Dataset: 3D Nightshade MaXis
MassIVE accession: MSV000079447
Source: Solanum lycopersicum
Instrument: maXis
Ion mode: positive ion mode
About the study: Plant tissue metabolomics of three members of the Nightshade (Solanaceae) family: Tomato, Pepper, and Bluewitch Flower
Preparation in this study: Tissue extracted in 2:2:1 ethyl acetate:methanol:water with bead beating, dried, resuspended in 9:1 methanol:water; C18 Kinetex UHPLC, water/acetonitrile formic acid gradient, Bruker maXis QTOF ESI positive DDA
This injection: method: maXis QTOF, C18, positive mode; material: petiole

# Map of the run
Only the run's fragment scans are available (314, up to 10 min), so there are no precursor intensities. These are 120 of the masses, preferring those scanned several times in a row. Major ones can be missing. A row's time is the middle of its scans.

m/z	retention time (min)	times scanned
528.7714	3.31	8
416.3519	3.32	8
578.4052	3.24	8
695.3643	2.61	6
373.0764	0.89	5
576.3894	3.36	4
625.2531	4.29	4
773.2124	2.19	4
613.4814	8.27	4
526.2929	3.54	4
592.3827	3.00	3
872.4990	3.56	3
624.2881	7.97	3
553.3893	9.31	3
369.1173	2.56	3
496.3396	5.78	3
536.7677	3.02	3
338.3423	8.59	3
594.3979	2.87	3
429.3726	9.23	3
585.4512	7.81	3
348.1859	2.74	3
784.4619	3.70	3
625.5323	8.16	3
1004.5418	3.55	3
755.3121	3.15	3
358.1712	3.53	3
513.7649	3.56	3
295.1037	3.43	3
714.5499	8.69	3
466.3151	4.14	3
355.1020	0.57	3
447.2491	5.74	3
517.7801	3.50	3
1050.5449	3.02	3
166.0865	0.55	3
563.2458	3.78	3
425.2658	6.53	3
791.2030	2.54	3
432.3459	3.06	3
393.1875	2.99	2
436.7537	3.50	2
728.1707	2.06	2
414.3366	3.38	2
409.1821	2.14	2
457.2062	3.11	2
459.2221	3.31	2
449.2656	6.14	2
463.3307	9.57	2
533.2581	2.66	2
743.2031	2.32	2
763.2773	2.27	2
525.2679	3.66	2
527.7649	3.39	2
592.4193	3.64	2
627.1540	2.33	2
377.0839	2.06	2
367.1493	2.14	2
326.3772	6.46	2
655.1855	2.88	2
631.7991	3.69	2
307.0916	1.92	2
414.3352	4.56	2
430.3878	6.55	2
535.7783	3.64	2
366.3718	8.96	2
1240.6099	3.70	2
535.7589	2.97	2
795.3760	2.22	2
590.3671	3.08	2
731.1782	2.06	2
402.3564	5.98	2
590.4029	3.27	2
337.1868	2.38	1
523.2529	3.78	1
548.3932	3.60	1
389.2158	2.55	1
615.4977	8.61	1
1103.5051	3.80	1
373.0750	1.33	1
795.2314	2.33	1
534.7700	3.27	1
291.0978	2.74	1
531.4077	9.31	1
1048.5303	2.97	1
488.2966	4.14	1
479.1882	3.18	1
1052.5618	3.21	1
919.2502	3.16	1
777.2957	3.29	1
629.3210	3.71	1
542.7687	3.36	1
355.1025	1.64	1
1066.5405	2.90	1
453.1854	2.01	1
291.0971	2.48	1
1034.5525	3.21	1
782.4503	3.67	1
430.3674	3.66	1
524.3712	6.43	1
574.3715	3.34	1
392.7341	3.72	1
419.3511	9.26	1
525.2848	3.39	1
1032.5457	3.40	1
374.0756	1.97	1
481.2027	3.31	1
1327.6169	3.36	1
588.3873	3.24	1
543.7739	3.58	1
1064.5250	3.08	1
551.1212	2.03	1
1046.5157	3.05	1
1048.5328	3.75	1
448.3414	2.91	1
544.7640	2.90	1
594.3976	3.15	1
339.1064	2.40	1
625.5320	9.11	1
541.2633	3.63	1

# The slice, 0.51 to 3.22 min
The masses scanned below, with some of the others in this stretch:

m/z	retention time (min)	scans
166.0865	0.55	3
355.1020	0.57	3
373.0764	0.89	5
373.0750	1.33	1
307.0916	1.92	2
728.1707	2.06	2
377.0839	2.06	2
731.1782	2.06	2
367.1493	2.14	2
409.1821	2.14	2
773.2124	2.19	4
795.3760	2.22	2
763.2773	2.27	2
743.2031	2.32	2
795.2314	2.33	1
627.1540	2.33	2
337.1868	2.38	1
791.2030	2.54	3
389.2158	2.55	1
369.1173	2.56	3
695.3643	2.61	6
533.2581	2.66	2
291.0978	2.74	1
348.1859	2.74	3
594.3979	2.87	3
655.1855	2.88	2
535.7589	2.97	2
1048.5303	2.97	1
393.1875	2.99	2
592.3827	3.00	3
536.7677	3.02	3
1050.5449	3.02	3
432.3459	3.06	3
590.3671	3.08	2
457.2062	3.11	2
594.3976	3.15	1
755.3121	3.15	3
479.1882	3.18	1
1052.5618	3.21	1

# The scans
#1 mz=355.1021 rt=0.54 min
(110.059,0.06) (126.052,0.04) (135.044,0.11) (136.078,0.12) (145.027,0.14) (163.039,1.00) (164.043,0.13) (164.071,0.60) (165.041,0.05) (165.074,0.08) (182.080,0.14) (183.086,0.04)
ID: [M+H]+ of C16H18O9; best candidate, uncertain: Chlorogenic Acid, O=C(C=Cc1ccc(O)c(O)c1)OC1CC(O)(C(=O)O)CC(O)C1O. Some main peaks are unassigned, so the spectrum may be mixed.

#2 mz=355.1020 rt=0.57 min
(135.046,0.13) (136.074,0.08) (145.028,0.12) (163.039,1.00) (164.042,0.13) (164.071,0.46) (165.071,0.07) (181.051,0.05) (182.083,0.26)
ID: [M+H]+ of C16H18O9; best candidate, uncertain: Chlorogenic Acid, O=C(C=Cc1ccc(O)c(O)c1)OC1CC(O)(C(=O)O)CC(O)C1O. Class: Cinnamic acids and derivatives.
Peak formulas, by exact mass: 181.051 C9H9O4+; 163.039 C9H7O3+; 145.028 C9H5O2+; 135.046 C8H7O2+
Candidates for C16H18O9 [M+H]+, with the chance of each: Chlorogenic Acid, O=C(C=Cc1ccc(O)c(O)c1)OC1CC(O)(C(=O)O)CC(O)C1O 57%; 1-Caffeoylquinic acid, O=C(C=Cc1ccc(O)c(O)c1)OC1(C(=O)O)CC(O)C(O)C(O)C1 18%; Cryptochlorogenic acid, O=C(C=Cc1ccc(O)c(O)c1)OC1C(O)CC(O)(C(=O)O)CC1O 6%; something else 19%

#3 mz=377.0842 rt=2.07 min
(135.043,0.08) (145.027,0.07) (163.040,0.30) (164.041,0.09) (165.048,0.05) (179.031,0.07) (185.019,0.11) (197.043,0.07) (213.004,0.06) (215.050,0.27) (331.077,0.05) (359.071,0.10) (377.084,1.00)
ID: Likely Chlorogenic Acid, O=C(C=Cc1ccc(O)c(O)c1)OC1CC(O)(C(=O)O)CC(O)C1O (C16H18O9, [M+Na]+). Class: Organooxygen compounds.
Peak formulas, by exact mass: 377.084 C16H18NaO9+ precursor; 331.077 C15H16NaO7+ (loss of CH2O2); 213.004 C8H5O7+; 179.031 C7H8NaO4+; 163.040 C9H7O3+ caffeoyl acylium; 135.043 C8H7O2+ (*C=Cc1ccc(O)c(O)c1)
Candidates for C16H18O9 [M+Na]+, with the chance of each: Chlorogenic Acid, O=C(C=Cc1ccc(O)c(O)c1)OC1CC(O)(C(=O)O)CC(O)C1O 73%; Cryptochlorogenic acid, O=C(C=Cc1ccc(O)c(O)c1)OC1C(O)CC(O)(C(=O)O)CC1O 5%; 1-Caffeoylquinic acid, O=C(C=Cc1ccc(O)c(O)c1)OC1(C(=O)O)CC(O)C(O)C(O)C1 3%; something else 19%

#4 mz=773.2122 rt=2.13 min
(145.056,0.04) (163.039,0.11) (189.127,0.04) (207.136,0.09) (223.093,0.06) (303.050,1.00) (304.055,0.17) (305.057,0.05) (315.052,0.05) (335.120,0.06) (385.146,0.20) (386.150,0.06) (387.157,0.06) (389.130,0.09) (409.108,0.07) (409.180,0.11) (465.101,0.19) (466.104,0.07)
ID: [M+H]+ of C33H40O21; a weak lead is CC1OC(OCC2OC(Oc3cc(O)c4c(=O)c(OC5OC(CO)C(O)C(O)C5O)c(-c5ccc(O)c(O)c5)oc4c3)C(O)C(O)C2O)C(O)C(O)C1O or something close to it. Class: Flavonoids.
Peak formulas, by exact mass: 465.101 C21H21O12+; 409.180 C28H25O3+; 409.108 C26H17O5+; 387.157 C25H23O4+; 385.146 C25H21O4+; 335.120 C10H23O12+; 315.052 C16H11O7+; 303.050 C15H11O7+; 189.127 C13H17O+; 163.039 C9H7O3+

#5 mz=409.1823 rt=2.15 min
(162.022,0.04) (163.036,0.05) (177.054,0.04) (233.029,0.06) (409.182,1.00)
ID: Tentative composition C19H30NaO8+. This scan alone may not settle the call.
Peak formulas, by exact mass: 409.182 C19H30NaO8+ precursor; 233.029 C8H9O8+; 177.054 C10H9O3+; 163.036 C7H8NaO3+
Candidates for C19H30O8 [M+Na]+, with the chance of each: CC(=O)C1OC1C1=C(C)CC(OC2OC(CO)C(O)C(O)C2O)CC1(C)C 11%; CC1=C(O)C(=O)CC(C)(C)C1C=CC(C)OC1OC(CO)C(O)C(O)C1O 7%; CC1=C(C=CC(C)OC2OC(CO)C(O)C(O)C2O)C(C)(C)CC(=O)C1O 5%; CC1=C(C=CC(C)OC2OC(CO)C(O)C(O)C2O)C(C)(C)C(O)C(=O)C1 3%; something else 74%

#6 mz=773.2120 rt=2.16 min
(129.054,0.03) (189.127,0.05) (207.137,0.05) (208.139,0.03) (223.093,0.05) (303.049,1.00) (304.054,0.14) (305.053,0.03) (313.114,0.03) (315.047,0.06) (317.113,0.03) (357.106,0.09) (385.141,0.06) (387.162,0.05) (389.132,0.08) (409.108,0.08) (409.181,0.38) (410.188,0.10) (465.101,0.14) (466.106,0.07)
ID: Ion C33H41O21+, likely [M+H]+ of C33H40O21; structure open. Class: Flavonoids.
Peak formulas, by exact mass: 465.101 C21H21O12+; 409.181 C28H25O3+; 409.108 C26H17O5+; 385.141 C25H21O4+; 357.106 C12H21O12+; 303.049 C15H11O7+; 207.137 C13H19O2+; 189.127 C13H17O+
Candidates for C33H40O21 [M+H]+, with the chance of each: quercetin-3-O-glc-1-3-rham-1-6-glucoside, CC1OC(OCC2OC(Oc3c(-c4ccc(O)c(O)c4)oc4cc(O)cc(O)c4c3=O)C(O)C(O)C2O)C(O)C(OC2OC(CO)C(O)C(O)C2O)C1O 6%; CC1OC(OC2C(Oc3c(-c4ccc(O)c(O)c4)oc4cc(OC5OC(CO)C(O)C(O)C5O)cc(O)c4c3=O)OC(CO)C(O)C2O)C(O)C(O)C1O 3%; quercetin 3-rutinoside-7-galactoside, CC1OC(OCC2OC(Oc3c(-c4ccc(O)c(O)c4)oc4cc(OC5OC(CO)C(O)C(O)C5O)cc(O)c4c3=O)C(O)C(O)C2O)C(O)C(O)C1O 3%; something else 88%

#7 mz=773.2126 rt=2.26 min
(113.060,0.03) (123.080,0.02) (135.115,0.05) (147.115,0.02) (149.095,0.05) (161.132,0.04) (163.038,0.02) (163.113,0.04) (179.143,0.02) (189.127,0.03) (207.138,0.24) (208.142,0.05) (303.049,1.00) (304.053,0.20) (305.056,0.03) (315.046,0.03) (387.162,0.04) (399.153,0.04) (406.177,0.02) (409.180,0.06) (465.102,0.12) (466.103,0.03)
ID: [M+H]+ of C33H40O21; a weak lead is Quercetin 3-galactoside-7-neohesperidoside, CC1OC(OC2C(Oc3cc(O)c4c(=O)c(OC5OC(CO)C(O)C(O)C5O)c(-c5ccc(O)c(O)c5)oc4c3)OC(CO)C(O)C2O)C(O)C(O)C1O or something close to it. Class: Flavonoids.
Peak formulas, by exact mass: 465.102 C21H21O12+; 409.180 C28H25O3+; 399.153 C15H27O12+; 303.049 C15H11O7+; 207.138 C13H19O2+; 161.132 C12H17+; 149.095 C10H13O+

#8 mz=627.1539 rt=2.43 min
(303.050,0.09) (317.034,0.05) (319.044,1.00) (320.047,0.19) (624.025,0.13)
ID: [M+H]+ of C27H30O17; a weak lead is myricetin-3-rutinoside, CC1OC(OCC2OC(Oc3c(-c4cc(O)c(O)c(O)c4)oc4cc(O)cc(O)c4c3=O)C(O)C(O)C2O)C(O)C(O)C1O or something close to it. Class: Flavonoids.
Peak formulas, by exact mass: 319.044 C15H11O8+; 317.034 C8H13O13+; 303.050 C15H11O7+

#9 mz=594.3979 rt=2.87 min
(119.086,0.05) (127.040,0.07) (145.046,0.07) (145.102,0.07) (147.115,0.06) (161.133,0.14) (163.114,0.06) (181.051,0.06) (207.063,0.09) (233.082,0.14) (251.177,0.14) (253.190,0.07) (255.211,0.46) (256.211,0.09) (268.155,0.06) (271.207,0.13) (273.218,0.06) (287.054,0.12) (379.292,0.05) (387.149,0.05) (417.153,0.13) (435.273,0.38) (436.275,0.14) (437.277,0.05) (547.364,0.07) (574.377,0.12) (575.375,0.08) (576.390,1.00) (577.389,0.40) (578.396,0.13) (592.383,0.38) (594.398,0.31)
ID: Ion C33H56NO8+, likely [M+H]+ of C33H55NO8; structure open. Class: Steroids and steroid derivatives.
Peak formulas, by exact mass: 594.398 C33H56NO8+ precursor; 576.390 C33H54NO7+ (loss of H2O); 547.364 C32H51O7+ (loss of CH5NO); 435.273 C25H39O6+; 287.054 C15H11O6+; 271.207 C19H27O+; 268.155 C14H22NO4+; 255.211 C19H27+; 233.082 C13H13O4+; 181.051 C9H9O4+; 161.133 C12H17+; 145.102 C11H13+; 127.040 C6H7O3+; 119.086 C9H11+
Candidates for C33H55NO8 [M+H]+, with the chance of each: CC1CNC2(OC3CC4C5CCC6CC(OC7OC(CO)C(O)C(O)C7O)CCC6(C)C5CCC4(C)C3C2C)C(O)C1 (in silico) 18%; something else 82%

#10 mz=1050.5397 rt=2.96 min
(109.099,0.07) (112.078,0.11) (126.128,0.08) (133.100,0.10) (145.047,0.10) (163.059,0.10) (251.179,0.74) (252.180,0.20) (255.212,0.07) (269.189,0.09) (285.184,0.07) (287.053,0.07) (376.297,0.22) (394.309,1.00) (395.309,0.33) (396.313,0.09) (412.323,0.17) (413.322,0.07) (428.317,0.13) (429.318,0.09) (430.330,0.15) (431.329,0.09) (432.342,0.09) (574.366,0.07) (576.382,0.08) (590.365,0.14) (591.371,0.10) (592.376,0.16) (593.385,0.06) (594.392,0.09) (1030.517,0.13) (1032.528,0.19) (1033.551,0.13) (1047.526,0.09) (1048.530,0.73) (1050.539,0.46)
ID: Ion C50H84NO22+, likely [M+H]+ of C50H83NO22; structure open. Class: Steroids and steroid derivatives. This scan alone may not settle the call.
Peak formulas, by exact mass: 1050.539 C50H84NO22+ precursor; 591.371 C30H55O11+; 431.329 C31H43O+; 428.317 C27H42NO3+; 413.322 C31H41+; 412.323 C27H42NO2+; 394.309 C27H40NO+; 285.184 C19H25O2+; 269.189 C19H25O+; 255.212 C19H27+; 251.179 C19H23+; 163.059 C6H11O5+; 133.100 C10H13+; 126.128 C8H16N+

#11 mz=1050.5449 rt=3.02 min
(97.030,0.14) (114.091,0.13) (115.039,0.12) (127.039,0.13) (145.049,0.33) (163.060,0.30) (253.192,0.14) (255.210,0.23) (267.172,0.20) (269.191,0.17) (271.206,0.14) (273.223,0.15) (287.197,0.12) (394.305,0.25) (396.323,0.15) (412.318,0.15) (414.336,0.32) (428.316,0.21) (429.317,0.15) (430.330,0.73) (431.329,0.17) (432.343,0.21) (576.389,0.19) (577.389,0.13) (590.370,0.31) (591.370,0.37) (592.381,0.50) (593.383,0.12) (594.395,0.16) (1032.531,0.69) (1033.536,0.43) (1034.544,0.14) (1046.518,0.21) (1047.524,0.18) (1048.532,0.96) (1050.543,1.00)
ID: Ion C50H84NO22+, likely [M+H]+ of C50H83NO22; structure open.
Peak formulas, by exact mass: 1050.543 C50H84NO22+ precursor; 1032.531 C50H82NO21+ (loss of H2O); 591.370 C30H55O11+; 590.370 C33H52NO8+; 431.329 C31H43O+; 430.330 C27H44NO3+; 429.317 C31H41O+; 428.316 C27H42NO3+; 414.336 C27H44NO2+; 273.223 C19H29O+; 271.206 C19H27O+; 269.191 C19H25O+; 255.210 C19H27+; 163.060 C6H11O5+; 145.049 C6H9O4+; 127.039 C6H7O3+; 115.039 C5H7O3+; 114.091 C6H12NO+; 97.030 C5H5O2+
Candidates for C50H83NO22 [M+H]+, with the chance of each: CC1CNC2(OC3CC4C5CCC6CC(OC7OC(CO)C(OC8OC(CO)C(O)C(OC9OCC(O)C(O)C9O)C8OC8OC(CO)C(O)C(O)C8O)C(O)C7O)CCC6(C)C5CCC4(C)C3C2C)C(O)C1 (in silico) 4%; CC1CCC2(NC1)OC1CC3C4CCC5CC(OC6OC(CO)C(OC7OC(CO)C(O)C(OC8OCC(O)C(O)C8O)C7OC7OC(CO)C(O)C(O)C7O)C(O)C6O)C(O)CC5(C)C4CCC3(C)C1C2C (in silico) 4%; Lycoperoside H, CC1CNC2C(C)C3C(CC4C5CCC6CC(OC7OC(CO)C(OC8OC(CO)C(O)C(OC9OCC(O)C(O)C9O)C8OC8OC(CO)C(O)C(O)C8O)C(O)C7O)CCC6(C)C5CCC43C)OC2(O)C1 4%; something else 88%

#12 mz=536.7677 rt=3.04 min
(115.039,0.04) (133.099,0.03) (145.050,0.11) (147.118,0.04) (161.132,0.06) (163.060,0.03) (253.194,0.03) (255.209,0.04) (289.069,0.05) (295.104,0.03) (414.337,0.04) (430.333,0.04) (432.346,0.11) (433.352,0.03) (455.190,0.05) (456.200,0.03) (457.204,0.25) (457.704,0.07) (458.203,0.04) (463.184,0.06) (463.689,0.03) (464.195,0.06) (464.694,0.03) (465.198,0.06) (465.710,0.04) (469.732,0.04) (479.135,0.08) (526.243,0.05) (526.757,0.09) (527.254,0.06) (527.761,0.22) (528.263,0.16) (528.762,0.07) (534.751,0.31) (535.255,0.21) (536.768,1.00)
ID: Small ions: 147.118 C11H15+, 115.039 C5H7O3+.

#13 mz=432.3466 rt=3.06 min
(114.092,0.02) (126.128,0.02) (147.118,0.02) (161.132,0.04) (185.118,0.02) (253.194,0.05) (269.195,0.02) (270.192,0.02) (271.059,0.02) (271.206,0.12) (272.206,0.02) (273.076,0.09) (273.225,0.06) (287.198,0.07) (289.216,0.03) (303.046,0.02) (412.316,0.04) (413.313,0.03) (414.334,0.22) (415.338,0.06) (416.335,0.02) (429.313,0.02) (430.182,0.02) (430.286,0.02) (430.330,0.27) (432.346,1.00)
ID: Composition C27H46NO3+; not identified further. This scan alone may not settle the call.

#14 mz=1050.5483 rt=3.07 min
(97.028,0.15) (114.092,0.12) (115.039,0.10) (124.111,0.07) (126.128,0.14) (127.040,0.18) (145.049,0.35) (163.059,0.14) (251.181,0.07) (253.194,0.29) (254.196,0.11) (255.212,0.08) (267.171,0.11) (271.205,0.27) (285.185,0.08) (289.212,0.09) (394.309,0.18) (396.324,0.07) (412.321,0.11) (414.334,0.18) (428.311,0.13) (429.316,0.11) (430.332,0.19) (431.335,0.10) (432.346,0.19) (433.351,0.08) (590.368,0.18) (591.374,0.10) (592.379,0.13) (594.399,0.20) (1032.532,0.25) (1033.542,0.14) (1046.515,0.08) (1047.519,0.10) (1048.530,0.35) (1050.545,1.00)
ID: Ion C50H84NO22+, likely [M+H]+ of C50H83NO22; structure open. Class: Steroids and steroid derivatives.
Peak formulas, by exact mass: 1050.545 C50H84NO22+ precursor; 1032.532 C50H82NO21+ (loss of H2O); 594.399 C33H56NO8+; 591.374 C30H55O11+; 590.368 C33H52NO8+; 432.346 C27H46NO3+; 431.335 C24H47O6+; 430.332 C27H44NO3+; 429.316 C31H41O+; 412.321 C27H42NO2+; 285.185 C19H25O2+; 271.205 C19H27O+; 255.212 C19H27+; 253.194 C19H25+; 251.181 C19H23+; 163.059 C6H11O5+; 145.049 C6H9O4+; 127.040 C6H7O3+; 126.128 C8H16N+; 124.111 C8H14N+; 115.039 C5H7O3+; 114.092 C6H12NO+; 97.028 C5H5O2+

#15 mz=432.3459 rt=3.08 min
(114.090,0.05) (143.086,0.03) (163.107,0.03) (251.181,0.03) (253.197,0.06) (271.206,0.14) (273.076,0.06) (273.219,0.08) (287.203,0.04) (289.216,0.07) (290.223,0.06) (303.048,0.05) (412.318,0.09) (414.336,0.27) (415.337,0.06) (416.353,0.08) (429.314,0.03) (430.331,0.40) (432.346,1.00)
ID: Ion C27H46NO3+, likely [M+H]+ of C27H45NO3; structure open.

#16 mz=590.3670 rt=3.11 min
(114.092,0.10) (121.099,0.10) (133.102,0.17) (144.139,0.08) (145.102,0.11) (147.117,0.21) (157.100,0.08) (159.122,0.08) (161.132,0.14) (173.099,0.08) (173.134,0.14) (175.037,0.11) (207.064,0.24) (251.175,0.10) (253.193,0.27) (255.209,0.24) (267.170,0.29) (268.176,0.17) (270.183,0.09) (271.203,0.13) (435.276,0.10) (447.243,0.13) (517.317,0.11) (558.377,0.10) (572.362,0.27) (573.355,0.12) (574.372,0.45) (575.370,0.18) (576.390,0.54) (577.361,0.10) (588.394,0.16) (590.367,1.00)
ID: Small ions: 147.117 C11H15+, 145.102 C11H13+, 133.102 C10H13+.

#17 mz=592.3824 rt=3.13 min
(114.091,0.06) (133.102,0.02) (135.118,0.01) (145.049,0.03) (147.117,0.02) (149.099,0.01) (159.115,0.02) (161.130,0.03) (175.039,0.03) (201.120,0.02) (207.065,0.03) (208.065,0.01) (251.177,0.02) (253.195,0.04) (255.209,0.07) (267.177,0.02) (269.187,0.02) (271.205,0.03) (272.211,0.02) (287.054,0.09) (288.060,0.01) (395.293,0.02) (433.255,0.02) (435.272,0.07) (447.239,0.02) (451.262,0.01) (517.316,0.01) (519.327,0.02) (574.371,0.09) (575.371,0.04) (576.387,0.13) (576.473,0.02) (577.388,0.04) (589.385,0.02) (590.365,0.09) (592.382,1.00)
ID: Tentative composition C33H54NO8+. This scan alone may not settle the call.
Peak formulas, by exact mass: 592.382 C33H54NO8+ precursor; 574.371 C33H52NO7+ (loss of H2O); 517.316 C30H45O7+ (loss of C3H9NO); 447.239 C25H35O7+; 435.272 C25H39O6+; 395.293 C27H39O2+; 287.054 C15H11O6+; 271.205 C19H27O+; 267.177 C19H23O+; 255.209 C19H27+; 253.195 C19H25+; 207.065 C11H11O4+; 175.039 C10H7O3+; 147.117 C11H15+; 145.049 C6H9O4+; 135.118 C10H15+; 133.102 C10H13+; 114.091 C6H12NO+

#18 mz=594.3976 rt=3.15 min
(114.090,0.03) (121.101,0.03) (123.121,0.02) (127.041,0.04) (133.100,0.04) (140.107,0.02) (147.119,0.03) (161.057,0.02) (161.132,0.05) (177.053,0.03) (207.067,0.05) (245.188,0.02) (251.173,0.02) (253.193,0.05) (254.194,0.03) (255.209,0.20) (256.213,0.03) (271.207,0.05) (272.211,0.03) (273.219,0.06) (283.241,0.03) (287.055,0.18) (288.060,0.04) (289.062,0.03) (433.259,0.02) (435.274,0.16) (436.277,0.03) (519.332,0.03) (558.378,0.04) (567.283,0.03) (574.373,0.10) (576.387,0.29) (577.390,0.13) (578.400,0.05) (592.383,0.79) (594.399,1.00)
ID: Composition C33H56NO8+; not identified further. This scan alone may not settle the call.

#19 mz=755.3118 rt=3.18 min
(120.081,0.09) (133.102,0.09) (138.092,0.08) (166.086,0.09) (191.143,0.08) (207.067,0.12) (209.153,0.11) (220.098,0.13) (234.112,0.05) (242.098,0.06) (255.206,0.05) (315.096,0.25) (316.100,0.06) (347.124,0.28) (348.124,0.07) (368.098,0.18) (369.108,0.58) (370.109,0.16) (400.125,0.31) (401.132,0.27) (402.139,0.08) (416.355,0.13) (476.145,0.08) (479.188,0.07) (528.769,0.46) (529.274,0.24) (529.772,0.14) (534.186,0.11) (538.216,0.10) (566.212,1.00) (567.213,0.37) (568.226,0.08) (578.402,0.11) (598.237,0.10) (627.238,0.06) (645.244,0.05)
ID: Small ions: 133.102 C10H13+, 120.081 C8H10N+.

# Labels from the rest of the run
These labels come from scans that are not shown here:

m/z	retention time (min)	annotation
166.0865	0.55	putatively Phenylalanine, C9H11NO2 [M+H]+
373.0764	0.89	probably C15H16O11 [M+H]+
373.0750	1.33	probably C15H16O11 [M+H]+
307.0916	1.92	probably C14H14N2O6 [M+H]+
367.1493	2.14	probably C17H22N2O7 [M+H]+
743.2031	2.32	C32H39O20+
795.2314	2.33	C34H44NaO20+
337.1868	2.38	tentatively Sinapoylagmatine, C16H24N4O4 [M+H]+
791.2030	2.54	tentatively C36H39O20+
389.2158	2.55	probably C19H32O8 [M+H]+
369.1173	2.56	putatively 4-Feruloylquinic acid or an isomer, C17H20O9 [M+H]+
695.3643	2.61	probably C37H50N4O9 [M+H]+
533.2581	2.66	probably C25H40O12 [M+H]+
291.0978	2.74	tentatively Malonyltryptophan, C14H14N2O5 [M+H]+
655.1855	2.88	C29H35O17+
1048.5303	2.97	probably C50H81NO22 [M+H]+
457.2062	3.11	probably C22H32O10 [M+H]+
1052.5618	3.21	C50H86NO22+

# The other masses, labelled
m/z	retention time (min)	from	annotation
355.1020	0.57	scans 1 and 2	tentatively Chlorogenic Acid, C16H18O9 [M+H]+ (the spectrum may be mixed)
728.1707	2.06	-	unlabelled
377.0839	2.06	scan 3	likely Chlorogenic Acid, C16H18O9 [M+Na]+
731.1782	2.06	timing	probably [2M+Na]+ of the molecule that gives 377.0839 (likely Chlorogenic Acid)
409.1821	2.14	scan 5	tentatively C19H30NaO8+
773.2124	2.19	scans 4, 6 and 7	tentatively CC1OC(OCC2OC(Oc3cc(O)c4c(=O)c(OC5OC(CO)C(O)C(O)C5O)c(-c5ccc(O)c(O)c5)oc4c3)C(O)C(O)C2O)C(O)C(O)C1O or an isomer, C33H40O21 [M+H]+
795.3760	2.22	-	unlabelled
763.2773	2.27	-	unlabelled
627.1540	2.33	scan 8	tentatively myricetin-3-rutinoside or an isomer, C27H30O17 [M+H]+
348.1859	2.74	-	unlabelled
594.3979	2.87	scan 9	probably C33H55NO8 [M+H]+
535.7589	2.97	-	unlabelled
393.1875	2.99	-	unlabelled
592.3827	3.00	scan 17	tentatively C33H54NO8+
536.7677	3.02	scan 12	unlabelled
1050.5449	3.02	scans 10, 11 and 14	probably C50H83NO22 [M+H]+
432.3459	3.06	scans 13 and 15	probably C27H45NO3 [M+H]+
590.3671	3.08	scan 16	unlabelled
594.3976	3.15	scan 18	probably C33H56NO8+
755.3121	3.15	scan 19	unlabelled
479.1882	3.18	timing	probably [M+Na]+ of the molecule that gives 457.2062 (C22H32O10)

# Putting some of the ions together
- At 2.06 min, 2 masses probably come from one molecule, likely Chlorogenic Acid (C16H18O9): 377.0839 [M+Na]+ and 731.1782 [2M+Na]+.
- At 3.11 min, 2 masses probably come from one molecule, C22H32O10: 457.2062 [M+H]+ and 479.1882 [M+Na]+.